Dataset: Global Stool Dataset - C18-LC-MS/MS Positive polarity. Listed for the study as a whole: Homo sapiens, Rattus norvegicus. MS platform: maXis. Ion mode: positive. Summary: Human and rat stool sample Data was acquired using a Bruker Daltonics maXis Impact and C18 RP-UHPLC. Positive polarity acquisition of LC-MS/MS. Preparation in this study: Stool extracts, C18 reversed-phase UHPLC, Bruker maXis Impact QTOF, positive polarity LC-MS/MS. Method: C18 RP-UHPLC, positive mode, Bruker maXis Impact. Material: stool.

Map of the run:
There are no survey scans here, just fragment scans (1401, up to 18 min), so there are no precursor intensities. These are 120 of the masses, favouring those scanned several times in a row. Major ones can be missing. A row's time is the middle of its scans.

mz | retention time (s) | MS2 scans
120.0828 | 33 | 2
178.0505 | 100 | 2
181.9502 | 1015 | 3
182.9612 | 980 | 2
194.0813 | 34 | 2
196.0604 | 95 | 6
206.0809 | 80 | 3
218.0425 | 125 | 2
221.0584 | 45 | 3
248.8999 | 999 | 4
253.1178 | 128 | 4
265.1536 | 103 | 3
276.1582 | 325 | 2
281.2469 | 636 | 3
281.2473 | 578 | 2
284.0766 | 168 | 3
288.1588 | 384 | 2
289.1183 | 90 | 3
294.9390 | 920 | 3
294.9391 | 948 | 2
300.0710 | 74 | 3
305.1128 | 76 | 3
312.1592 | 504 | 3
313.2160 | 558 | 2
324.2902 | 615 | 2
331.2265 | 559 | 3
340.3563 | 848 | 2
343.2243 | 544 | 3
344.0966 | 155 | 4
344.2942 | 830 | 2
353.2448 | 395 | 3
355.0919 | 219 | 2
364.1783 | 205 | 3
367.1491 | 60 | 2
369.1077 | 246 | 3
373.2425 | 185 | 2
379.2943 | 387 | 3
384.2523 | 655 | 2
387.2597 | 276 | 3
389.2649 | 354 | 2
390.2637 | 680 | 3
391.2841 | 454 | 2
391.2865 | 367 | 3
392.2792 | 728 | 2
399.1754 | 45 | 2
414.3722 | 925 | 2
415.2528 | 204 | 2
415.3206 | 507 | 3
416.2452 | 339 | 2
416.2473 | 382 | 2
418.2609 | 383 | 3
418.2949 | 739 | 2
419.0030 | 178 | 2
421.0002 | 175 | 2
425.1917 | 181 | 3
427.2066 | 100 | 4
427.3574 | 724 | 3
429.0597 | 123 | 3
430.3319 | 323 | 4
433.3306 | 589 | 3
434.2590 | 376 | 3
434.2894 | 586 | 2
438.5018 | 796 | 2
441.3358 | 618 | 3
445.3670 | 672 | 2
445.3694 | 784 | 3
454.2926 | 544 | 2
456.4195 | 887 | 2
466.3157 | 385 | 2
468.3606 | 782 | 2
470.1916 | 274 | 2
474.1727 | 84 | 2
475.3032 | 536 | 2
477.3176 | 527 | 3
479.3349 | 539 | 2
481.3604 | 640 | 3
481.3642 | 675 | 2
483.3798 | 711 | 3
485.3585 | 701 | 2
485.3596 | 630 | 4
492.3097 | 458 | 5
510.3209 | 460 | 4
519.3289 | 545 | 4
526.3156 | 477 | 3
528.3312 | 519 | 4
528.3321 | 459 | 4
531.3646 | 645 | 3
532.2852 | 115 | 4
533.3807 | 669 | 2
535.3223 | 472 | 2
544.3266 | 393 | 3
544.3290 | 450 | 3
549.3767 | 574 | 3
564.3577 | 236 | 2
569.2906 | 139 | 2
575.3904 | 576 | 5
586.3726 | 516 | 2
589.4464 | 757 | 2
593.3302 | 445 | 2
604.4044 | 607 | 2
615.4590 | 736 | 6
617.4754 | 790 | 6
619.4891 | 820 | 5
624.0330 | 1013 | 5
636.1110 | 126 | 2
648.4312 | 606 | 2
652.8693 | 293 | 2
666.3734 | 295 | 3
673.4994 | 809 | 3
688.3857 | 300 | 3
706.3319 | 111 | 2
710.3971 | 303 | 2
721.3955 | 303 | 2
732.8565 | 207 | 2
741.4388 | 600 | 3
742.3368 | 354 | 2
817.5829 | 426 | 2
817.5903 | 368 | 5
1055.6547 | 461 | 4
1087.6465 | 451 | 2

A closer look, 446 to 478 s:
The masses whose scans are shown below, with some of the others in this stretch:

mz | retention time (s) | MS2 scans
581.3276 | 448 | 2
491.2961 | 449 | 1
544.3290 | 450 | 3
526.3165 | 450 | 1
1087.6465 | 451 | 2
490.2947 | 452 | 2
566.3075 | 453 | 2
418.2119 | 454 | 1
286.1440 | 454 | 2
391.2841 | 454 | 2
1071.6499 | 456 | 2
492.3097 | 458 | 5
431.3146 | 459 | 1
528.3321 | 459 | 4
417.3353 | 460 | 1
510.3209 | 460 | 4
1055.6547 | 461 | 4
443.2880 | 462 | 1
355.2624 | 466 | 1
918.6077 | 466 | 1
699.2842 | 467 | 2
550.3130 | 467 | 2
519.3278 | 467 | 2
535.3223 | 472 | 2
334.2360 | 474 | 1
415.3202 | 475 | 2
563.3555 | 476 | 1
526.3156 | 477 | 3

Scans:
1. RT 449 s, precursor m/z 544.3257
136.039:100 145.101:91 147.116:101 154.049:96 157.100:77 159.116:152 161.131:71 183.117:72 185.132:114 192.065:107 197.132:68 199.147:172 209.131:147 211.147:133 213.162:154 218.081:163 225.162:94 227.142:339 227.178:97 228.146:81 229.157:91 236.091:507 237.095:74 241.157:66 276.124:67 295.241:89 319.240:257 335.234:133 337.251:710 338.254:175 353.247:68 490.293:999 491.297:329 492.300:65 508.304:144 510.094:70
Ion formula C31H46NO7+; adduct and structure open. Confidence 0.99. Class: Steroids and steroid derivatives.

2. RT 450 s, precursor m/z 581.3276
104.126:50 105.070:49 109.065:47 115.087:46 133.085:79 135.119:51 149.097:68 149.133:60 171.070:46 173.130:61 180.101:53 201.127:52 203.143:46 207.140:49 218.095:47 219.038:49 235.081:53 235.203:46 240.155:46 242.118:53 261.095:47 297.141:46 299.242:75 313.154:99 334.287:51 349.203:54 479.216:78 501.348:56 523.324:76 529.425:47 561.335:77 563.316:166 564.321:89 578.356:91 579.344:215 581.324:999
Neutral losses: H2O to 563.316. By mass alone: 149.133 C11H17+, 149.097 C10H13O+, 115.087 C5H11N2O+, 105.070 C8H9+.

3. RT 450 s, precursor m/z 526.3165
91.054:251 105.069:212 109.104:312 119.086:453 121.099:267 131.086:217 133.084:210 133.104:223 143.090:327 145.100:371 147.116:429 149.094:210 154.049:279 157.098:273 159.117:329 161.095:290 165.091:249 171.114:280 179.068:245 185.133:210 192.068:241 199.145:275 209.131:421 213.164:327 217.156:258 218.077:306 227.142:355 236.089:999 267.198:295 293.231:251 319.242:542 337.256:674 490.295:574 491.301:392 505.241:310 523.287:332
Neutral losses: 2 H2O to 490.295. Ion formula probably C28H48NO6S+. Confidence 0.53.

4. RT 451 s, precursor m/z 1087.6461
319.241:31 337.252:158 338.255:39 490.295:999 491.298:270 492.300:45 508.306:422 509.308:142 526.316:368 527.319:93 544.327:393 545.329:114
Ion formula C62H91N2O14+; adduct and structure open. Confidence 0.92. Class: Steroids and steroid derivatives.

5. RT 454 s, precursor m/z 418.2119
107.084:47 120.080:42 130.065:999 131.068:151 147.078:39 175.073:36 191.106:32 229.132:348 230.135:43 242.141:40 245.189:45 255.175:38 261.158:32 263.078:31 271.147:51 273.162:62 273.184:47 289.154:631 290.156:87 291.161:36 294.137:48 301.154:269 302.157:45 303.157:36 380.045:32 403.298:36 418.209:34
Ion C25H28N3O3+, likely [M+H]+ of C25H27N3O3; structure open. Confidence 0.85.

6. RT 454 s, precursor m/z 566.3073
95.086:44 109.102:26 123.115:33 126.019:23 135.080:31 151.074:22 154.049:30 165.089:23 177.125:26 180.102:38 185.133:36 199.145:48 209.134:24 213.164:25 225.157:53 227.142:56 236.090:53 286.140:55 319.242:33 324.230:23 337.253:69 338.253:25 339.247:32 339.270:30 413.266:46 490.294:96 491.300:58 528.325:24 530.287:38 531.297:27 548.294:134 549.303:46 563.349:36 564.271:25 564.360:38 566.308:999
Neutral losses: H2O to 548.294, 2 H2O to 530.287. Ion C31H45NNaO7+, likely [M+Na]+ of C31H45NO7; structure open. A better scan would help confirm this. Confidence 0.83.
Possible structures for C31H45NO7 [M+Na]+ (probability):
  CC(CCC(=O)Nc1ccc(O)c(C(=O)O)c1)C1CCC2C3C(O)CC4CC(O)CCC4(C)C3CC(O)C12C (in silico) (0.14)
  none of these (0.86)

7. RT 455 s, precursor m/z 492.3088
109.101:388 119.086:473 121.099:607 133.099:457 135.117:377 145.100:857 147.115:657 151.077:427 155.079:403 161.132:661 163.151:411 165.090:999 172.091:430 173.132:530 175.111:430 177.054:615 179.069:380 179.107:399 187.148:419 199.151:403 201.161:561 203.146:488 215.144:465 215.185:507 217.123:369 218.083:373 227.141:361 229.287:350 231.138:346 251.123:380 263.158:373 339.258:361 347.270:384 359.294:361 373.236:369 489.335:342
Ion formula probably C31H42NO4+. This ion alone may not settle the call. Confidence 0.64.

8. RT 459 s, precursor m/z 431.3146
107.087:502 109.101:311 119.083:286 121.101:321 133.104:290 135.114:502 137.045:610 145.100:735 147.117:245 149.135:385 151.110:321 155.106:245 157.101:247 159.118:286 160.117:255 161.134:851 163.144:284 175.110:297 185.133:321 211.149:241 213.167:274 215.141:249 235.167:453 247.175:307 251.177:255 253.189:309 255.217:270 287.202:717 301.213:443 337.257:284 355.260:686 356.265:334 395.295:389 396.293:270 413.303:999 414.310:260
Neutral losses: H2O to 413.303, 2 H2O to 395.295. Ion formula C27H43O4+; adduct and structure open.

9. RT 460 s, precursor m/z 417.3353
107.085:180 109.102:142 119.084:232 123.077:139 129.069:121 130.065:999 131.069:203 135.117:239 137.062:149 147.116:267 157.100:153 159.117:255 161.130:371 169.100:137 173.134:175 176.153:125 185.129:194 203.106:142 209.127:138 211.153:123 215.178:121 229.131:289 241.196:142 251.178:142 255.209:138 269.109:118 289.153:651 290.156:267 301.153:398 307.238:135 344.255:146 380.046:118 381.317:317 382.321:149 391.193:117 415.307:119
Ion formula probably C27H45O3+. Much of the strong signal is not assigned to this ion.

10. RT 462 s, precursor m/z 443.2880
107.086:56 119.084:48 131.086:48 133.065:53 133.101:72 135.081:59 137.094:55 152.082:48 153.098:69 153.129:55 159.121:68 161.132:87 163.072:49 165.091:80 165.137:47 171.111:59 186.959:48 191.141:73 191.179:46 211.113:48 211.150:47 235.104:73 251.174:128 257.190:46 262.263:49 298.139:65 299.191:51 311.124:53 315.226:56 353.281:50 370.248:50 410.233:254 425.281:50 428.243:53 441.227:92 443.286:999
Ion formula probably C26H39N2O4+. A better scan would help confirm this.

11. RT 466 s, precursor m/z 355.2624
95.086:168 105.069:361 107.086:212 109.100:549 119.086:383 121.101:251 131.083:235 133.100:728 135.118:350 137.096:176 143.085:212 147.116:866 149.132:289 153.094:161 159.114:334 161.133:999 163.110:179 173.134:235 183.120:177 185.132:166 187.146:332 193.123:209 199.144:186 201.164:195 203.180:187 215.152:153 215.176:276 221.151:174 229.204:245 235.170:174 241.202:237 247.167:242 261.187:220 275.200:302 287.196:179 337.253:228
Ion C24H35O2+, likely [M+H-2H2O]+ of C24H38O4; structure open. Confidence 0.85. Class: Steroids and steroid derivatives.
Possible structures for C24H38O4 [M+H-2H2O]+ (probability):
  3alpha,12beta-Dihydroxy-5beta-chol-9(11)-en-24-oic Acid, CC(CCC(=O)O)C1CCC2C3CCC4CC(O)CCC4(C)C3=CC(O)C12C (0.07)
  CC(CCC(=O)O)C1CCC2C3C(O)CC4CCC=CC4(C)C3CC(O)C12C (0.03)
  none of these (0.90)

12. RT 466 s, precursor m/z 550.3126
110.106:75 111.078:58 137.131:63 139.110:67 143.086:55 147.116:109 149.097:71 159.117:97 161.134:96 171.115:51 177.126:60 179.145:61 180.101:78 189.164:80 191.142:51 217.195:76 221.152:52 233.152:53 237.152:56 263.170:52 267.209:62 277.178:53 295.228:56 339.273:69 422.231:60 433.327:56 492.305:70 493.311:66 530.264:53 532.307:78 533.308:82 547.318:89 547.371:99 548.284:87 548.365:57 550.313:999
Ion C31H45NNaO6+, likely [M+Na]+ of C31H45NO6; structure open. Confidence 0.83. Class: Steroids and steroid derivatives. This ion alone may not settle the call.

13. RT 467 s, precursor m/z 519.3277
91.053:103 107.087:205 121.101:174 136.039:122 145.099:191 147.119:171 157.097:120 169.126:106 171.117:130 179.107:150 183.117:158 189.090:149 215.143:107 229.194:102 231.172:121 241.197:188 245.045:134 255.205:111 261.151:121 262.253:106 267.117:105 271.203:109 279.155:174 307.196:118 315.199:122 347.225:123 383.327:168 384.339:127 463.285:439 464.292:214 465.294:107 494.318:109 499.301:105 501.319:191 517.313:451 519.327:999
Neutral losses: H2O to 501.319, 3 H2O to 465.294. By mass alone: 171.117 C13H15+, 121.101 C9H13+.

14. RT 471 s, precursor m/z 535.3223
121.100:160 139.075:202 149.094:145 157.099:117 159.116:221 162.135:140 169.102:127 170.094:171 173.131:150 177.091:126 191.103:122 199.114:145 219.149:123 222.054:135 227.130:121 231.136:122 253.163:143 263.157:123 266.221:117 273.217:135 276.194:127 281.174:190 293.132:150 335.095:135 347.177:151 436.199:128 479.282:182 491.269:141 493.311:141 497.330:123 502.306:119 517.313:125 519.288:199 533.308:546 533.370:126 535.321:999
Neutral losses: H2O to 517.313, C2H2O to 493.311.

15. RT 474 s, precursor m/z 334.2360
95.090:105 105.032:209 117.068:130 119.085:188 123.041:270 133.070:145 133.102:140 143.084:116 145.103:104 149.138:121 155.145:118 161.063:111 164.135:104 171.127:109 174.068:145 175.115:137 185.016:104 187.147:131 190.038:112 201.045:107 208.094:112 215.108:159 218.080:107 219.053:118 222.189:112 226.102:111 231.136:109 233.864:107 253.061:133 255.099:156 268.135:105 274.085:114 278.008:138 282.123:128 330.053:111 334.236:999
Ion formula probably C20H32NO3+. A better scan would help confirm this. Much of the strong signal is not assigned to this ion.

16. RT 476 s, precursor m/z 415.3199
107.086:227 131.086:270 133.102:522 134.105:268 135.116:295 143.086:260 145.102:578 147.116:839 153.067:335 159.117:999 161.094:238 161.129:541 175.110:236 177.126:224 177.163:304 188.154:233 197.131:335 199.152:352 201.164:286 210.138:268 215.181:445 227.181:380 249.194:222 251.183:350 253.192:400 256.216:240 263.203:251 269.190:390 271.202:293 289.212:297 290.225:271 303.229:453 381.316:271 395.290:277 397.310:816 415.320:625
Neutral losses: H2O to 397.310. Ion C27H43O3+, likely [M+H-2H2O]+ of C27H46O5; structure open. Confidence 0.82. Class: Steroids and steroid derivatives.

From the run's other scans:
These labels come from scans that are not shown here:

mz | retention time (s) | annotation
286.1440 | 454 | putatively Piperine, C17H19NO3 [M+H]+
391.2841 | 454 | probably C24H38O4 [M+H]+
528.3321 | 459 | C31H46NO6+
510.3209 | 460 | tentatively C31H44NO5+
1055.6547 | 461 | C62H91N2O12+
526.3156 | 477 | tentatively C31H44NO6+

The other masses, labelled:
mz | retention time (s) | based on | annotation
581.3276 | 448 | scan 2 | not assigned
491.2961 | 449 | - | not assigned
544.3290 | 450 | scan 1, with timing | probably [M+H]+ of the molecule that gives 566.3075 (C31H45NO7)
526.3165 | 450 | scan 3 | tentatively C28H48NO6S+
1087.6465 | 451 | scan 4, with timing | probably [2M+H]+ of the molecule that gives 566.3075 (C31H45NO7)
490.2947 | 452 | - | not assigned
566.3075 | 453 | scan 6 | probably C31H45NO7 [M+Na]+
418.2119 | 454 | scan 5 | probably C25H27N3O3 [M+H]+
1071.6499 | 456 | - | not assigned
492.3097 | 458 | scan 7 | tentatively C31H42NO4+
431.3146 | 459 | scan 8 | probably C27H43O4+
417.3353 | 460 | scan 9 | tentatively C27H45O3+ (the spectrum may be mixed)
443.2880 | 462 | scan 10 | tentatively C26H39N2O4+
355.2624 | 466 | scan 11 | probably C24H38O4 [M+H-2H2O]+
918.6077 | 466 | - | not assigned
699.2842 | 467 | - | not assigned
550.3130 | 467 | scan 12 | probably C31H45NO6 [M+Na]+
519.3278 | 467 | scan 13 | not assigned
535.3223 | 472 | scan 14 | not assigned
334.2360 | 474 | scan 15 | tentatively C20H32NO3+ (the spectrum may be mixed)
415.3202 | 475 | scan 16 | probably C27H46O5 [M+H-2H2O]+
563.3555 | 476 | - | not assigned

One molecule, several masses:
- At 453 s, 3 masses probably come from one molecule, C31H45NO7: 566.3075 [M+Na]+, 544.3290 [M+H]+ and 1087.6465 [2M+H]+.